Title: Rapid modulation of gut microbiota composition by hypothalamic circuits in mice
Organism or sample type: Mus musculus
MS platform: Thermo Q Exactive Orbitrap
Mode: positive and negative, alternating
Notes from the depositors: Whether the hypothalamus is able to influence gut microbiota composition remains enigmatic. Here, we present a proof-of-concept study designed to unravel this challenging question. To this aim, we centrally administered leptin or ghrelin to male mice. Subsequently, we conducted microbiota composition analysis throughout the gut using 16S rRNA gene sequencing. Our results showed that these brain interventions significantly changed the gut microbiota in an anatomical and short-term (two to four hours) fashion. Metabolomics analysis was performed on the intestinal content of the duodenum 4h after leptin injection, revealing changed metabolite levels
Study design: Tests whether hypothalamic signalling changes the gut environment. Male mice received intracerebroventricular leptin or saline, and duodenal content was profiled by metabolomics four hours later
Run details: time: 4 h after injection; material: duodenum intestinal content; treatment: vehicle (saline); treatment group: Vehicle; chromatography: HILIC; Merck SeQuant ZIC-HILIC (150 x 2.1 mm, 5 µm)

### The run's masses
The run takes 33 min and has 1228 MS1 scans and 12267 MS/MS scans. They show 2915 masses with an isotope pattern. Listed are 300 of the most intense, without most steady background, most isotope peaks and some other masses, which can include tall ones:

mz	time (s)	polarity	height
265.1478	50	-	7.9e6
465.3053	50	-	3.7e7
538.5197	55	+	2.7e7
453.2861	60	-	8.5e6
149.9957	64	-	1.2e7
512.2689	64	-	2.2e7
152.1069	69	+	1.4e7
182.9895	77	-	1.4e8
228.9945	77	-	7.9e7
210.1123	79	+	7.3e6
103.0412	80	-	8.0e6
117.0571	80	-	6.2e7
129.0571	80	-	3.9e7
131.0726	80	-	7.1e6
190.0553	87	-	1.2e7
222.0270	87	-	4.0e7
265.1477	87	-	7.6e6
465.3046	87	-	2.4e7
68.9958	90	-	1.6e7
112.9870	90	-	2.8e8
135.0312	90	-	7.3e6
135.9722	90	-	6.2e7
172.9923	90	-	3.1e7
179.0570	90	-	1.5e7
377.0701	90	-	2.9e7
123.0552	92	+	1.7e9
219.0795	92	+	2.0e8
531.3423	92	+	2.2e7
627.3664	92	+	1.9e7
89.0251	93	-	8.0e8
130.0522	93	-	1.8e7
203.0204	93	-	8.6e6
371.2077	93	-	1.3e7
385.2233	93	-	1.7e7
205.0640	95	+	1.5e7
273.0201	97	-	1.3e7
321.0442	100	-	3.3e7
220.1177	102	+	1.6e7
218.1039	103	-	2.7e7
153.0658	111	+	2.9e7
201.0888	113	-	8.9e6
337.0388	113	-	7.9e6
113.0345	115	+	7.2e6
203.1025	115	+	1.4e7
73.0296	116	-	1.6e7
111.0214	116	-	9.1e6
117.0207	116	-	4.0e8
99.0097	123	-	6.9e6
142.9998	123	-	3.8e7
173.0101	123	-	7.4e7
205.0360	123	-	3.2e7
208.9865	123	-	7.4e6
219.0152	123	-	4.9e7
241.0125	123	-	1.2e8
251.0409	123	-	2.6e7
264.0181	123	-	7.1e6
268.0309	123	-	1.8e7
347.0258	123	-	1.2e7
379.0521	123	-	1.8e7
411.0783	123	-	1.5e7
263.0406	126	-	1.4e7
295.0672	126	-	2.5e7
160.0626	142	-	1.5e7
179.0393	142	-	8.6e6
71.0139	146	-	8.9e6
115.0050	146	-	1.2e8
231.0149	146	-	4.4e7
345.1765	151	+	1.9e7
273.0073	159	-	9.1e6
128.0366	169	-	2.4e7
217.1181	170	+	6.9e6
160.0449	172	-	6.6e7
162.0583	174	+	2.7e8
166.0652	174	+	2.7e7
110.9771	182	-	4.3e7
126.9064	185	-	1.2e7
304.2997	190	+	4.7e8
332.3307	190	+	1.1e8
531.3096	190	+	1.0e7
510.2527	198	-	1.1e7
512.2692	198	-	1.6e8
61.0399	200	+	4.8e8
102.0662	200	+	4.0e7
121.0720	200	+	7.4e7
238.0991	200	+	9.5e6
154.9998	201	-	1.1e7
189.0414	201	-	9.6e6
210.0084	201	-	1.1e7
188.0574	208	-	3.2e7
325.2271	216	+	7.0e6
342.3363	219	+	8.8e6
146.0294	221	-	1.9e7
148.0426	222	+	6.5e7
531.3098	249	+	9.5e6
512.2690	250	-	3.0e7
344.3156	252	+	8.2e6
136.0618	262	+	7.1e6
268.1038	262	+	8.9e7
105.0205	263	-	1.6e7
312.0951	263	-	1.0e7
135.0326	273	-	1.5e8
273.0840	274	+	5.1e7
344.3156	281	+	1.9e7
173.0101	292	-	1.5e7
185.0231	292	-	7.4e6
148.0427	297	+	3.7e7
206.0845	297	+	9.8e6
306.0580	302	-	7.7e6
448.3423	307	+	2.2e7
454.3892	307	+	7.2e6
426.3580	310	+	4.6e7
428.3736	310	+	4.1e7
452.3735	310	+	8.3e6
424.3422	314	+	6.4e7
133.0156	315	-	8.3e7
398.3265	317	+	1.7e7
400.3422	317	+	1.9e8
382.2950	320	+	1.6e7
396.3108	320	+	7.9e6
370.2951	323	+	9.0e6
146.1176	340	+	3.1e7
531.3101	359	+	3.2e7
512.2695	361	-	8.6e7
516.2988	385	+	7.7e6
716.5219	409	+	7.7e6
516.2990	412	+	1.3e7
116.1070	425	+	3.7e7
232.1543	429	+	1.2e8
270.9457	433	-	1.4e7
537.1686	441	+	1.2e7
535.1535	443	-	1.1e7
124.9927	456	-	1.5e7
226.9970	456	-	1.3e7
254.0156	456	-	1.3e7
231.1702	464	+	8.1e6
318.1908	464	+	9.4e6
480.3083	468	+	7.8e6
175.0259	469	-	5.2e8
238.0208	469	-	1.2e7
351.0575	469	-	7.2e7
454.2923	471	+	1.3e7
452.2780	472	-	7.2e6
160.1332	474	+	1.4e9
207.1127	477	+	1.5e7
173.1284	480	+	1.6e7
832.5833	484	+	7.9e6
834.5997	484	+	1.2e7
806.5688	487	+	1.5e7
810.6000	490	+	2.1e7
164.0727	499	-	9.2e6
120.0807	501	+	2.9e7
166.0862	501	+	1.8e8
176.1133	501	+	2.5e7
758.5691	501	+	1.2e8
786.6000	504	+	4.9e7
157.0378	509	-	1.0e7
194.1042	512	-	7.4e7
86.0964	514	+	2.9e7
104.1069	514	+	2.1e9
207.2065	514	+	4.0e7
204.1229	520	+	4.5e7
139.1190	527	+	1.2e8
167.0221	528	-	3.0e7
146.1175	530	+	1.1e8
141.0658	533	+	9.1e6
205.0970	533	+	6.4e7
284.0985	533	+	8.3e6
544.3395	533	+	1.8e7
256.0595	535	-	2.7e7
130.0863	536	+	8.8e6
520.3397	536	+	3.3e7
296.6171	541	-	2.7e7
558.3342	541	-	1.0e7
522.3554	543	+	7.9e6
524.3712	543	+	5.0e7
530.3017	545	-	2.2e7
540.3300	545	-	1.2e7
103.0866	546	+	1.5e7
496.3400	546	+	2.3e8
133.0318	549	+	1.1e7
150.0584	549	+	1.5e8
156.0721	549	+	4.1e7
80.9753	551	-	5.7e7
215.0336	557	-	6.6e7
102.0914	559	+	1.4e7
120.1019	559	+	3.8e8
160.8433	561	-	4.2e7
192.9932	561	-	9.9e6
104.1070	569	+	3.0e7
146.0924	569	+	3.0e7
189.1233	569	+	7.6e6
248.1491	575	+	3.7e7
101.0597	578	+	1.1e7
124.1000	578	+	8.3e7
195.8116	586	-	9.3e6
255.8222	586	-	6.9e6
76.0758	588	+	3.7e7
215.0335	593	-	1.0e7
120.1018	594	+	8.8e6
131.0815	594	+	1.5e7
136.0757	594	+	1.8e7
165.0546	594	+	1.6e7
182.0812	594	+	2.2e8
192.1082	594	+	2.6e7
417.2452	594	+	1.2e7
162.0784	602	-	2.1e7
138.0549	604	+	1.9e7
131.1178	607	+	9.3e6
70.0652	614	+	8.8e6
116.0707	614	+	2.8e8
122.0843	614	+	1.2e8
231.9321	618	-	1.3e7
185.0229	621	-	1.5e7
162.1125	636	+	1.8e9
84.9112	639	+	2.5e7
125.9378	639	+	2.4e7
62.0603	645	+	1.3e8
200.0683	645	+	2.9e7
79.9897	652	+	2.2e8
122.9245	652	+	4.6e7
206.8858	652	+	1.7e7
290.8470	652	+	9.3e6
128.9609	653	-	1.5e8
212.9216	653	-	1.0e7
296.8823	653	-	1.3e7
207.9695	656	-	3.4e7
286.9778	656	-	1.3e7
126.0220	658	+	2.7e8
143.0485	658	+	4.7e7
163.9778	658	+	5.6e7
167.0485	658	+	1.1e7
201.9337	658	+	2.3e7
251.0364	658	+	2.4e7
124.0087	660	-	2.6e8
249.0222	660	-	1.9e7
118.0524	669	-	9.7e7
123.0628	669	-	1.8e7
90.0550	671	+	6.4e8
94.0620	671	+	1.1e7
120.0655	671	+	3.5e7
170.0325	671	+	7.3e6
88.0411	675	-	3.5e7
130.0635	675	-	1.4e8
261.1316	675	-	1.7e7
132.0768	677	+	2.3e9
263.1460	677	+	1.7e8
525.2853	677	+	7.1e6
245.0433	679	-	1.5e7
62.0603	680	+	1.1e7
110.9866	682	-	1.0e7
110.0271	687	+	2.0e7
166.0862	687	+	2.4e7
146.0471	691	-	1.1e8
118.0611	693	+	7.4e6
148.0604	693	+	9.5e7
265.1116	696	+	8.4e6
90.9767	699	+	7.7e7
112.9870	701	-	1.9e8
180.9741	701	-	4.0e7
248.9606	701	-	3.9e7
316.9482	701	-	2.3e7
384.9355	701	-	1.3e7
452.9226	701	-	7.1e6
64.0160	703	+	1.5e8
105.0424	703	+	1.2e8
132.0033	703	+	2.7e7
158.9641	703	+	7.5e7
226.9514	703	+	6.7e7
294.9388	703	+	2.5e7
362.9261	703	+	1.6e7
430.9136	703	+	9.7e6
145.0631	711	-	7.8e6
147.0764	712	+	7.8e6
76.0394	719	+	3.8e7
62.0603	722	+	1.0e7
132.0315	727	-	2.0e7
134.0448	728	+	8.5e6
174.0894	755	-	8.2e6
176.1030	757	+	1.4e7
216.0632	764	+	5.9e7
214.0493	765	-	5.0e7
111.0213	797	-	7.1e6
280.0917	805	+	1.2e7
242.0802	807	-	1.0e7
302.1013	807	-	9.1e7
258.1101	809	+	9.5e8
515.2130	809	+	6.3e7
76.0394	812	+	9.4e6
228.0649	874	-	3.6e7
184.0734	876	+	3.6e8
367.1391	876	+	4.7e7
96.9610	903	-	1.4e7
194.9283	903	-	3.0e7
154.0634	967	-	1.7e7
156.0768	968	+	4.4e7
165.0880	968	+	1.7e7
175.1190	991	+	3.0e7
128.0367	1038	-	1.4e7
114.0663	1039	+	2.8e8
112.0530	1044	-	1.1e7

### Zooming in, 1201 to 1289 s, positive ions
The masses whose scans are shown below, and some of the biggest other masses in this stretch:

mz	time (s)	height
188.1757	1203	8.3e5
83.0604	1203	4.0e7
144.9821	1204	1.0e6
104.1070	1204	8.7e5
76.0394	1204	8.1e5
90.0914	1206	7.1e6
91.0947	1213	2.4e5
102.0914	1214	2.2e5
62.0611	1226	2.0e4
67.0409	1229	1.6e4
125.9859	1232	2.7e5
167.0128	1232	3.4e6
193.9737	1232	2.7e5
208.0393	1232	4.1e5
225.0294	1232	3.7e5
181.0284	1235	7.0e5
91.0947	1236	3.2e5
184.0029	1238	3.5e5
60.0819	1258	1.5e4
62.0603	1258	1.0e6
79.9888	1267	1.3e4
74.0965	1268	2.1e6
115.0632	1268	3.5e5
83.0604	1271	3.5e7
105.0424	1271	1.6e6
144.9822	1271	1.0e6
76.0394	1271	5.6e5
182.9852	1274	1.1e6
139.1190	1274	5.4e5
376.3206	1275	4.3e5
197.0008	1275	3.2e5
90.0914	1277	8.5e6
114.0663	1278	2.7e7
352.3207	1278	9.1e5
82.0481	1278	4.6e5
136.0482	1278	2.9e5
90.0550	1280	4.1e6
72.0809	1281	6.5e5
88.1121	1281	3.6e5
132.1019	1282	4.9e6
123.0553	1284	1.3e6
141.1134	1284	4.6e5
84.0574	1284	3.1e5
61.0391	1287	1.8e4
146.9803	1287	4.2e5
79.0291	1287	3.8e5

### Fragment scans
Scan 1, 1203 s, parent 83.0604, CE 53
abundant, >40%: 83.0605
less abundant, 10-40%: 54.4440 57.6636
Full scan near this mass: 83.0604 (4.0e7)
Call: Tentative composition C4H7N2+. A better scan would help confirm this.

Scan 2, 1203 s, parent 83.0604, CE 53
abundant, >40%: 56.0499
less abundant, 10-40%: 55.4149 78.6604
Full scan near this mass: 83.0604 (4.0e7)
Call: The ion is C4H7N2+. A better scan would help confirm this.
Candidates for C4H6N2 [M+H]+, with the chance of each:
Fomepizole, Cc1cn[nH]c1, p=0.14
1-Methylimidazole, Cn1ccnc1, p=0.04
other, p=0.82
Peaks:
56.0499 C3H6N+ (HCN lost)

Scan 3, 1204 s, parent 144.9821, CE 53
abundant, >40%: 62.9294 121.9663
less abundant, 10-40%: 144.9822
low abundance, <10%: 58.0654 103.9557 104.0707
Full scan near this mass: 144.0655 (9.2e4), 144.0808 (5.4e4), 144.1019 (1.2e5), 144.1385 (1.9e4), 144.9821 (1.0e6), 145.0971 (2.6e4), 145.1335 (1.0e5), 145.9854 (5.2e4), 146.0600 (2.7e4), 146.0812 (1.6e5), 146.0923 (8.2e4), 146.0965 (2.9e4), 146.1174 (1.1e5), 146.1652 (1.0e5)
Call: Likely inorganic or metal-containing ion.

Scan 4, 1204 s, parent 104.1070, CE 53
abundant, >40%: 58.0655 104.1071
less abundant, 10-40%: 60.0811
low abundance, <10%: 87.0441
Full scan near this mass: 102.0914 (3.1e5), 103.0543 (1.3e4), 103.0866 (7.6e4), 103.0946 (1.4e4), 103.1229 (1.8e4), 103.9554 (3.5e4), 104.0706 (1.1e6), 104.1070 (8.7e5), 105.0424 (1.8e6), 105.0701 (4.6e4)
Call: Tentatively Choline, C[N+](C)(C)CCO or a related isomer (C5H14NO, [M]+). The spectrum may be mixed.
Candidates for C5H14NO [M]+, with the chance of each:
Choline, C[N+](C)(C)CCO, p=0.46
other, p=0.54
Peaks:
104.1071 precursor
60.0811 C3H10N+ (C2H4O lost)
58.0655 C3H8N+ (C2H6O lost)

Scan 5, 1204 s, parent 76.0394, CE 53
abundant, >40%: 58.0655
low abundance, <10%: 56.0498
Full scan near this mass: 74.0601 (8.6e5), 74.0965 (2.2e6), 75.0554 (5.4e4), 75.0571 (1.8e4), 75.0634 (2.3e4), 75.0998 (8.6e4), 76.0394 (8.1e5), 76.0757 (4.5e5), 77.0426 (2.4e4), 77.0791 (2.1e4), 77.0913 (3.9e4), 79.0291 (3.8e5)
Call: Tentative composition C2H6NO2+. Much of the strong signal is not assigned to this ion.

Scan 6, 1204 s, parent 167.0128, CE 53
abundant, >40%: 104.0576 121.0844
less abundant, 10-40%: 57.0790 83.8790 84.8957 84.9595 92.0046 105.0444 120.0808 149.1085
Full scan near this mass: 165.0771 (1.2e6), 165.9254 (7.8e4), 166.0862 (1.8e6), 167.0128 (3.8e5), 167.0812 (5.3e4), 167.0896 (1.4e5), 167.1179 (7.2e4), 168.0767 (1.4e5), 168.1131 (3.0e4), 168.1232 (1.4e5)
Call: Likely inorganic or metal-containing ion. A better scan would help confirm this.

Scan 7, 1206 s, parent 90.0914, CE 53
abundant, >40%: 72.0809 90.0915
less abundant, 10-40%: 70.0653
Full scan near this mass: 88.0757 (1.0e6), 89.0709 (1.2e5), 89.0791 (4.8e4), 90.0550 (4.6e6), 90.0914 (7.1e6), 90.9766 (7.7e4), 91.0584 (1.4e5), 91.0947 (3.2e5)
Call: Likely Dimethylethanolamine, CN(C)CCO (C4H11NO, [M+H]+). Likely class: Organonitrogen compounds.
Candidates for C4H11NO [M+H]+, with the chance of each:
Dimethylethanolamine, CN(C)CCO, p=0.77
other, p=0.23
Peaks:
90.0915 precursor
72.0809 C4H10N+ (H2O lost)

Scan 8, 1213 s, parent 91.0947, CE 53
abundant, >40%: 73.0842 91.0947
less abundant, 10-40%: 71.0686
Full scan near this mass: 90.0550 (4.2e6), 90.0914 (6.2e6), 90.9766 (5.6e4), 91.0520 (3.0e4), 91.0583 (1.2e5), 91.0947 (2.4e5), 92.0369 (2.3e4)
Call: The ion is C4H12NO+. What was isolated is the M+1 isotope of that ion. The spectrum may be mixed.

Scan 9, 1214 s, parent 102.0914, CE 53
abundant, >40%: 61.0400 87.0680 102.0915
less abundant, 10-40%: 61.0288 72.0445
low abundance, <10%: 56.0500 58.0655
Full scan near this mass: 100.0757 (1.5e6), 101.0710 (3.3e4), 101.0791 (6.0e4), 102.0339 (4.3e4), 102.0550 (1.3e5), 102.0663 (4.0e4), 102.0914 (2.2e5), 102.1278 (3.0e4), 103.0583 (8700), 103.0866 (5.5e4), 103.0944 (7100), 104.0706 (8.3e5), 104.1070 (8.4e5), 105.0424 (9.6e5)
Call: The ion is C5H12NO+. The spectrum may be mixed.

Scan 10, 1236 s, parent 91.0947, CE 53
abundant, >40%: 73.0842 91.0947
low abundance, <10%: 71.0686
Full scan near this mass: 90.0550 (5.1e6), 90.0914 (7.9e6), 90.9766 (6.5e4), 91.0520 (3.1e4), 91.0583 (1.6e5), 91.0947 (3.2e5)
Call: The ion is C4H12NO+. What was isolated is the M+1 isotope of that ion.

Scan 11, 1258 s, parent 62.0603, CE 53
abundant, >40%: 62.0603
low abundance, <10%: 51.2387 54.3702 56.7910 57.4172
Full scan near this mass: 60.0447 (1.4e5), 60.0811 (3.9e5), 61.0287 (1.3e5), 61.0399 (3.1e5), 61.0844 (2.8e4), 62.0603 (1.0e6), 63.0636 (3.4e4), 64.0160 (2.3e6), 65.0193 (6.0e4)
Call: The ion is C2H8NO+. May be an in-source fragment.

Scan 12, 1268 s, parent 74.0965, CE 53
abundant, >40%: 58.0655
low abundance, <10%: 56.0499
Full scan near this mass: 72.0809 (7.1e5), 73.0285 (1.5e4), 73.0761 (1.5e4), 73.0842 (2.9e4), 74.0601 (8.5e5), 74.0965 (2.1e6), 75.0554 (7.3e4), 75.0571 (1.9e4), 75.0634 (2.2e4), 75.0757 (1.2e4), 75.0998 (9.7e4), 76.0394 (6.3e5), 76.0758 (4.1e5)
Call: Ion C4H12N+, likely [M+H]+ of C4H11N; structure open.
Peaks:
58.0655 C3H8N+ (CH4 lost)

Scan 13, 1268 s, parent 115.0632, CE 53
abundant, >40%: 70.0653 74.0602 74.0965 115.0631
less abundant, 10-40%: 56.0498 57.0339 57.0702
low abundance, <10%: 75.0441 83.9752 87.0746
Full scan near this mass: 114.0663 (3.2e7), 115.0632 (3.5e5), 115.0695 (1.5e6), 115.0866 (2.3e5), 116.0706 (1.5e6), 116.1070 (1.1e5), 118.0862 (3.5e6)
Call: By mass alone: 75.0441 C3H7O2+, 74.0602 C3H8NO+, 70.0653 C4H8N+, 57.0702 C4H9+, 57.0339 C3H5O+, 56.0498 C3H6N+. Possible markers: 70.0653 (proline immonium). The spectrum may be mixed.

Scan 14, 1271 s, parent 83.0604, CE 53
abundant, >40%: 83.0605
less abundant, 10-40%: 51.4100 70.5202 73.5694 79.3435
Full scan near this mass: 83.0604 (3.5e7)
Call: The ion is C4H7N2+. A better scan would help confirm this.

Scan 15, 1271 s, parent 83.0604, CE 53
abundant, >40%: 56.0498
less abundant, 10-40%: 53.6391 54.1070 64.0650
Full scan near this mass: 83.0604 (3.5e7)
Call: Ion C4H7N2+, likely [M+H]+ of C4H6N2; structure open. A better scan would help confirm this.
Candidates for C4H6N2 [M+H]+, with the chance of each:
Fomepizole, Cc1cn[nH]c1, p=0.19
1-Methylimidazole, Cn1ccnc1, p=0.04
other, p=0.77
Peaks:
56.0498 C3H6N+ (HCN lost)

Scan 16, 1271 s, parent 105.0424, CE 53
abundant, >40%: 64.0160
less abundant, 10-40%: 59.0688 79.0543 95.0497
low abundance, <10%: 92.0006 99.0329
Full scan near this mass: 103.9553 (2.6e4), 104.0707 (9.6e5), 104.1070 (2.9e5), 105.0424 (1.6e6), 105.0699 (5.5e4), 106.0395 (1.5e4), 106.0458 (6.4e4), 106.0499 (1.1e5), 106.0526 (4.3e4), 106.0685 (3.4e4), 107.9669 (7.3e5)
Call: Tentative composition C4H6N2Na+. A better scan would help confirm this.
Peaks:
64.0160 C2H3NNa+ (C2H3N lost)

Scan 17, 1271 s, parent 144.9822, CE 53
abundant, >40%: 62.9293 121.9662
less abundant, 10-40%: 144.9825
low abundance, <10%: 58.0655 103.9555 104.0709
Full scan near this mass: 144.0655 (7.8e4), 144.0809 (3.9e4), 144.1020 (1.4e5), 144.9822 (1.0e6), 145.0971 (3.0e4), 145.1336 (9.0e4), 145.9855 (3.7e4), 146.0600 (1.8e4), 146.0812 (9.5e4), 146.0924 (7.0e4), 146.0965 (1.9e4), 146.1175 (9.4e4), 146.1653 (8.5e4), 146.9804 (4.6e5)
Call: Likely inorganic or metal-containing ion.

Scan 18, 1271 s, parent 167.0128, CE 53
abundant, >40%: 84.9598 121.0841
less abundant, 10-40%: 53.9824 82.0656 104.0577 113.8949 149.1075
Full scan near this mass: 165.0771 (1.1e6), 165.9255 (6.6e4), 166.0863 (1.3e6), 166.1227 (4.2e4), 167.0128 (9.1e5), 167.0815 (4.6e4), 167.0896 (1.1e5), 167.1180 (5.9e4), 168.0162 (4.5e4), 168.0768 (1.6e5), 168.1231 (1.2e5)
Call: Likely inorganic or metal-containing ion. A better scan would help confirm this.

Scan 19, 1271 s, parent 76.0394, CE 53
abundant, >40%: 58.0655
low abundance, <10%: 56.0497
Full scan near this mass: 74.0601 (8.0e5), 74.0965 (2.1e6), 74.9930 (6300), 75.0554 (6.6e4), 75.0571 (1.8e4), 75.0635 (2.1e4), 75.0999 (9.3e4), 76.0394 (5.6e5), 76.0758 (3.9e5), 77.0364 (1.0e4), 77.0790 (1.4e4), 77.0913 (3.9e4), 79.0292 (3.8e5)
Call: The ion is C2H6NO2+. Much of the strong signal is not assigned to this ion.

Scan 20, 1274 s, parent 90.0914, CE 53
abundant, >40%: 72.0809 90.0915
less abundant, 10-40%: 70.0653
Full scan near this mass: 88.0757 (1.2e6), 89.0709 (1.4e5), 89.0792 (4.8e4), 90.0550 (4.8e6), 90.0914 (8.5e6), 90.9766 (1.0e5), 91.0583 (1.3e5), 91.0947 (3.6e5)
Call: Likely Dimethylethanolamine, CN(C)CCO (C4H11NO, [M+H]+).
Candidates for C4H11NO [M+H]+, with the chance of each:
Dimethylethanolamine, CN(C)CCO, p=0.77
other, p=0.23
Peaks:
90.0915 precursor
72.0809 C4H10N+ (H2O lost)

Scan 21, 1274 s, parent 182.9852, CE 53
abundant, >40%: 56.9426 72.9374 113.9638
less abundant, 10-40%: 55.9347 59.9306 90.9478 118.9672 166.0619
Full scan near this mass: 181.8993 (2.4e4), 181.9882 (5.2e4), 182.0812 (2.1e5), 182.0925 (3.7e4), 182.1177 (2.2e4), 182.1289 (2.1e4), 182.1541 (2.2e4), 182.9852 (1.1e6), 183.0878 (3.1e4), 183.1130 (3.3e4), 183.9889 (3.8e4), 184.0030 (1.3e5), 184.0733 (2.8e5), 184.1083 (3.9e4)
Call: Likely inorganic or metal-containing ion.

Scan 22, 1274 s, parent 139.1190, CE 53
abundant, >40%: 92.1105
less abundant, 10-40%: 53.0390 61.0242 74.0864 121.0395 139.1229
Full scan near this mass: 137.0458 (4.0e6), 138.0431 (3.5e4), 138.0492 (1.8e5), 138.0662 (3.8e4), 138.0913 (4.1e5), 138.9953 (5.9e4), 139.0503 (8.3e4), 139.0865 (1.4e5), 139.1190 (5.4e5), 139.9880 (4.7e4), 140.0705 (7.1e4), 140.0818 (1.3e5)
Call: Unknown.

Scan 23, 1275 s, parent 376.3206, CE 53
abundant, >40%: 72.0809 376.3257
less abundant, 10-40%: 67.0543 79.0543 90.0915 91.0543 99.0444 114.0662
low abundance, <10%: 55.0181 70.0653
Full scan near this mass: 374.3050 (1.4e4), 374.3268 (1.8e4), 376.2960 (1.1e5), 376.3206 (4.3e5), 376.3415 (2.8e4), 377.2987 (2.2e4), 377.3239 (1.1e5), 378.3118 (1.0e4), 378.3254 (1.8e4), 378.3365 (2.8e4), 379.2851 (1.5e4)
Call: By mass alone: 114.0662 C4H8N3O+, 99.0444 C5H7O2+, 91.0543 C7H7+, 90.0915 C4H12NO+, 79.0543 C6H7+, 72.0809 C4H10N+, 70.0653 C4H8N+, 67.0543 C5H7+, 55.0181 C3H3O+. Possible markers: 91.0543 (benzyl or tropylium).

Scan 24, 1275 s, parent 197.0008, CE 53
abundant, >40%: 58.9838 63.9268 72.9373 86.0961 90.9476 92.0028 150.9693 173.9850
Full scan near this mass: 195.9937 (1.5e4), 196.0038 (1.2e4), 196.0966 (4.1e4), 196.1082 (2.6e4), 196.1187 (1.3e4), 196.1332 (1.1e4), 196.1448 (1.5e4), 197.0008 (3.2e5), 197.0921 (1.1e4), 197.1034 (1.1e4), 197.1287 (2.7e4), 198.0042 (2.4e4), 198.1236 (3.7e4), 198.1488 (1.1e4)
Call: Likely inorganic or metal-containing ion.

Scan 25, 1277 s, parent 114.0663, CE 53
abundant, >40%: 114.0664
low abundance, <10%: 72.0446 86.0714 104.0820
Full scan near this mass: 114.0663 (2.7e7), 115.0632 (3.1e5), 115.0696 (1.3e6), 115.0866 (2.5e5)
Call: Likely Creatinine, CN1CC(=O)NC1=N (C4H7N3O, [M+H]+).
Candidates, with the chance of each:
Creatinine, CN1CC(=O)NC1=N as [M+H]+, p=0.71
Creatine, CN(CC(=O)O)C(=N)N as [M+H-H2O]+, p=0.05
other, p=0.24
Peaks:
114.0664 precursor
86.0714 C3H8N3+ (CO lost)
72.0446 C3H6NO+ (CH2N2 lost)

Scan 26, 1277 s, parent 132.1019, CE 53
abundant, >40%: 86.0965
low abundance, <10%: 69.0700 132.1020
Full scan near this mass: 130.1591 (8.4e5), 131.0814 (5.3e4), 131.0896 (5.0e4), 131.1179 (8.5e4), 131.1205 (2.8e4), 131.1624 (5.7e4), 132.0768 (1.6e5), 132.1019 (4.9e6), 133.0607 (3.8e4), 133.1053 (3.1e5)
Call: Tentatively Isoleucine, CCC(C)C(N)C(=O)O or a related isomer (C6H13NO2, [M+H]+). Likely class: Carboxylic acids and derivatives.
Candidates for C6H13NO2 [M+H]+, with the chance of each:
Isoleucine, CCC(C)C(N)C(=O)O, p=0.34
Leucine, CC(C)CC(N)C(=O)O, p=0.09
Norleucine, CCCCC(N)C(=O)O, p=0.03
other, p=0.54
Peaks:
132.1020 precursor
86.0965 C5H12N+ (CH2O2 lost)
69.0700 C5H9+ (CH5NO2 lost)

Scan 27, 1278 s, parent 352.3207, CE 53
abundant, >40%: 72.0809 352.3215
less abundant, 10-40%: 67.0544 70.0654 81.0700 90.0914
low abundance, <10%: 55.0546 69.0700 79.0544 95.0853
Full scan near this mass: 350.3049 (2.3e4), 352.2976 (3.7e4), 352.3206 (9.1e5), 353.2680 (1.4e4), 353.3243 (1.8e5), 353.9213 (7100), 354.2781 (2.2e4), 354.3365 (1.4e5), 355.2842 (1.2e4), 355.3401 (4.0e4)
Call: Tentatively 2-(dimethylamino)ethyl (9Z,12Z)-octadeca-9,12-dienoate, CCCCCC=CCC=CCCCCCCCC(=O)OCCN(C)C or a related isomer (C22H41NO2, [M+H]+). Likely class: Fatty Acyls.
Peaks:
352.3215 precursor
95.0853 C7H11+
90.0914 C4H12NO+
81.0700 C6H9+
79.0544 C6H7+
72.0809 C4H10N+
70.0654 C4H8N+
69.0700 C5H9+
67.0544 C5H7+
55.0546 C4H7+

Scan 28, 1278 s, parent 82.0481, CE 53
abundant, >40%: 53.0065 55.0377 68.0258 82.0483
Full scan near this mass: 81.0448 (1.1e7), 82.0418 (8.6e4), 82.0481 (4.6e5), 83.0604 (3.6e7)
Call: The ion is C4H5N2+. What was isolated is the M+1 isotope of that ion.

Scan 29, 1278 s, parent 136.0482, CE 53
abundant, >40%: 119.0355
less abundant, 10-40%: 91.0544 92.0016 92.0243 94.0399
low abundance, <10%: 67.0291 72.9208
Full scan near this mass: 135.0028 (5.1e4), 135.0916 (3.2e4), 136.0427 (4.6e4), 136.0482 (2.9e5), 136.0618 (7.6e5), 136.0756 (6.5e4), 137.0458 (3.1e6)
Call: The ion is C4H7N3NaO+. This ion alone may not settle the call. The spectrum may be mixed.

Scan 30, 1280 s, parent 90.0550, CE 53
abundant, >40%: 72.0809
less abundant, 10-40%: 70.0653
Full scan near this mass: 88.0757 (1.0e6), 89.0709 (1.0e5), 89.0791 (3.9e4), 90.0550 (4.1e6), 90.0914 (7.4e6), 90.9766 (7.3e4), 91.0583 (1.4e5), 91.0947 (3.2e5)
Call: The ion is C3H8NO2+. Much of the strong signal is not assigned to this ion. The spectrum may be mixed.

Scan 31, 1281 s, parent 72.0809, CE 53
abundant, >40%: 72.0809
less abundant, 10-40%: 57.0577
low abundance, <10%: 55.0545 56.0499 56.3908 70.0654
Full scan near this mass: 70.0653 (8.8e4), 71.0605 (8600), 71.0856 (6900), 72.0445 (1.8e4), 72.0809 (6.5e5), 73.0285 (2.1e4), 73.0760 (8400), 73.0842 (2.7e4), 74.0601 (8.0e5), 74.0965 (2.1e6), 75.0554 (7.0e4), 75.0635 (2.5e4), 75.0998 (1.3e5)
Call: The ion is C4H10N+.
Peaks:
72.0809 precursor
56.0499 C3H6N+ (CH4 lost)
55.0545 C4H7+ (NH3 lost)

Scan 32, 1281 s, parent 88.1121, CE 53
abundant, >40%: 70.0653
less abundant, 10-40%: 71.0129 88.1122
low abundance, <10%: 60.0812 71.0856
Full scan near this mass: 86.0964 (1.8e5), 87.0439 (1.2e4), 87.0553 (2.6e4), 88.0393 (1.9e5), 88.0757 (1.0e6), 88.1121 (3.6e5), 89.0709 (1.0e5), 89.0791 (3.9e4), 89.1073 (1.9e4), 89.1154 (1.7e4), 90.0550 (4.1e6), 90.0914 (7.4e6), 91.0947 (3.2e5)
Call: The ion is C5H14N+. The spectrum may be mixed.

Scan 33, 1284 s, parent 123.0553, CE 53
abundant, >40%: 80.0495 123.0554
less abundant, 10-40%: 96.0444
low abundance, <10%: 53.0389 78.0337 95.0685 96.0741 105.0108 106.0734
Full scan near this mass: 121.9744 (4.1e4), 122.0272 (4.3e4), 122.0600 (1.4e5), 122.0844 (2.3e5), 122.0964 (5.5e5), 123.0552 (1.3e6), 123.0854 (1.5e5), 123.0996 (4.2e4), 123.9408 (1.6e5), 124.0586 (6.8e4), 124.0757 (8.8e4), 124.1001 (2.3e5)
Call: [M+H]+ of C6H6N2O; best candidate, uncertain: Nicotinamide, NC(=O)c1cccnc1.
Candidates for C6H6N2O [M+H]+, with the chance of each:
Nicotinamide, NC(=O)c1cccnc1, p=0.63
other, p=0.37
Peaks:
123.0554 precursor
96.0444 C5H6NO+ (HCN lost)
80.0495 C5H6N+ (HNCO lost)
78.0337 C5H4N+ (CH3NO lost)
53.0389 C4H5+ (C2H2N2O lost)

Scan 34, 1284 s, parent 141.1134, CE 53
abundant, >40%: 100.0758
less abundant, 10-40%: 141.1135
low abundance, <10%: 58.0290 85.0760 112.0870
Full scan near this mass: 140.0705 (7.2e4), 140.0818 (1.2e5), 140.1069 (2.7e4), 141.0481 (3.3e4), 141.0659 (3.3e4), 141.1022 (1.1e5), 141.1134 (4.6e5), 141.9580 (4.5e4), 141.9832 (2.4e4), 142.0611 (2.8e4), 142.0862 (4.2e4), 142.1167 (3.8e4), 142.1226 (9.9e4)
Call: The ion is C6H13N4+.

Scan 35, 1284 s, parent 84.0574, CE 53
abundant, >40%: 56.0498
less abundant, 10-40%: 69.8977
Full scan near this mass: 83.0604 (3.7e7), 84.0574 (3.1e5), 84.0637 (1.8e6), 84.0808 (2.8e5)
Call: Ion C3H6N3+, likely [M+H]+ of C3H5N3; structure open. The spectrum may be mixed.

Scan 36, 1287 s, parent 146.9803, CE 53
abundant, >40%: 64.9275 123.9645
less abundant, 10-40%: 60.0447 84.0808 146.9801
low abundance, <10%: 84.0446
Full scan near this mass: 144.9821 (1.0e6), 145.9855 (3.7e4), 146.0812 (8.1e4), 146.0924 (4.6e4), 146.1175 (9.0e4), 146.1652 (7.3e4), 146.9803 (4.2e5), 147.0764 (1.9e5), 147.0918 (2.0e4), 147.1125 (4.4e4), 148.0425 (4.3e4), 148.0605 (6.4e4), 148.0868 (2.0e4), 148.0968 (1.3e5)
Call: Likely inorganic or metal-containing ion.

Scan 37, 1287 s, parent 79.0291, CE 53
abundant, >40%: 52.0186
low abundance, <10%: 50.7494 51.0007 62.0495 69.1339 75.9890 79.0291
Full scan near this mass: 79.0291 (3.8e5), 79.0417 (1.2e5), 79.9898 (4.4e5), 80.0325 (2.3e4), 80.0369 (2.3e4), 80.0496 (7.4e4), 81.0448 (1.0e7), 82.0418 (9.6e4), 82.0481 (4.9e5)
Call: Ion C4H3N2+, likely [M+H]+ of C4H2N2; structure open.
Candidates for C4H2N2 [M+H]+, with the chance of each:
fumaronitrile, N#CC=CC#N, p=0.18
2,6-diazabicyclo[2.2.0]hexa-1(6),2,4-triene, c1nc2ncc1-2, p=0.03
other, p=0.79
Peaks:
79.0291 precursor
52.0186 C3H2N+ (HCN lost)

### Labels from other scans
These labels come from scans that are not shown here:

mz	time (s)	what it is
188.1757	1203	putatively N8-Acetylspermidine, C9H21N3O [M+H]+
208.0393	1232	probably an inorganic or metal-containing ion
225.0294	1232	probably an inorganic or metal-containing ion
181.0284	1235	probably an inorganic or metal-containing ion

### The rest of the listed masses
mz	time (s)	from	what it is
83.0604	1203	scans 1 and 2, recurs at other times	tentatively C4H7N2+ (perhaps background, or a peak's tail)
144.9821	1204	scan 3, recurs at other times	probably an inorganic or metal-containing ion (perhaps background, or a peak's tail)
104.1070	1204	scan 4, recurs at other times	tentatively Choline or an isomer, C5H14NO [M]+ (the spectrum may be mixed) (perhaps background, or a peak's tail)
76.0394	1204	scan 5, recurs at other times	tentatively C2H6NO2+ (the spectrum may be mixed) (perhaps background, or a peak's tail)
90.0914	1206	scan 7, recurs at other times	likely Dimethylethanolamine, C4H11NO [M+H]+ (perhaps background, or a peak's tail)
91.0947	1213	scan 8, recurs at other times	perhaps an isotope peak of C4H12NO+ (perhaps background, or a peak's tail)
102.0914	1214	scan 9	probably C5H12NO+ (the spectrum may be mixed)
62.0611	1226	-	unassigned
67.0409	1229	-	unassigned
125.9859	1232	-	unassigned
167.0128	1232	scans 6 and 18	probably an inorganic or metal-containing ion
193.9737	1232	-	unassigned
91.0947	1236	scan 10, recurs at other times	perhaps an isotope peak of C4H12NO+ (perhaps background, or a peak's tail)
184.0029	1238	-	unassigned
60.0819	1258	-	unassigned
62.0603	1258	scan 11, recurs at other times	probably C2H8NO+ (perhaps background, or a peak's tail)
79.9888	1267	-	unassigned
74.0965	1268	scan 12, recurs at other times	probably C4H11N [M+H]+ (perhaps background, or a peak's tail)
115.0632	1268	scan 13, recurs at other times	unassigned (perhaps background, or a peak's tail)
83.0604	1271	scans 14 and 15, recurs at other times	probably C4H6N2 [M+H]+ (perhaps background, or a peak's tail)
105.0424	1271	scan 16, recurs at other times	tentatively C4H6N2Na+ (perhaps background, or a peak's tail)
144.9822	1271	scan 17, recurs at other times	probably an inorganic or metal-containing ion (perhaps background, or a peak's tail)
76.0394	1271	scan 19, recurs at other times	probably C2H6NO2+ (the spectrum may be mixed) (perhaps background, or a peak's tail)
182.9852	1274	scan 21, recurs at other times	probably an inorganic or metal-containing ion (perhaps background, or a peak's tail)
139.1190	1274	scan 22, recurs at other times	unassigned (perhaps background, or a peak's tail)
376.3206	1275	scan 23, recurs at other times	unassigned (perhaps background, or a peak's tail)
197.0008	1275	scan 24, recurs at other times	probably an inorganic or metal-containing ion (perhaps background, or a peak's tail)
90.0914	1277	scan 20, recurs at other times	likely Dimethylethanolamine, C4H11NO [M+H]+ (perhaps background, or a peak's tail)
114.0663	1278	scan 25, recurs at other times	likely Creatinine, C4H7N3O [M+H]+ (perhaps background, or a peak's tail)
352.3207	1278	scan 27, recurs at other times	tentatively 2-(dimethylamino)ethyl (9Z,12Z)-octadeca-9,12-dienoate or an isomer, C22H41NO2 [M+H]+ (perhaps background, or a peak's tail)
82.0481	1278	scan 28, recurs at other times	perhaps an isotope peak of C4H5N2+ (perhaps background, or a peak's tail)
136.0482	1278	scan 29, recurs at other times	probably C4H7N3NaO+ (the spectrum may be mixed) (perhaps background, or a peak's tail)
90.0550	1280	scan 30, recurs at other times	probably C3H8NO2+ (the spectrum may be mixed) (perhaps background, or a peak's tail)
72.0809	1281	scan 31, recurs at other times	C4H10N+ (perhaps background, or a peak's tail)
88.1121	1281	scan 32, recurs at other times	probably C5H14N+ (the spectrum may be mixed) (perhaps background, or a peak's tail)
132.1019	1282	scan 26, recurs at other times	tentatively Isoleucine or an isomer, C6H13NO2 [M+H]+ (perhaps background, or a peak's tail)
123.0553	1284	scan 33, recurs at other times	tentatively Nicotinamide, C6H6N2O [M+H]+ (perhaps background, or a peak's tail)
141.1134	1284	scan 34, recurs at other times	probably C6H13N4+ (perhaps background, or a peak's tail)
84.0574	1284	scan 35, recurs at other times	probably C3H5N3 [M+H]+ (the spectrum may be mixed) (perhaps background, or a peak's tail)
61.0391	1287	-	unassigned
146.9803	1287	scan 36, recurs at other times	probably an inorganic or metal-containing ion (perhaps background, or a peak's tail)
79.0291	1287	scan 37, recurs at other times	probably C4H2N2 [M+H]+ (perhaps background, or a peak's tail)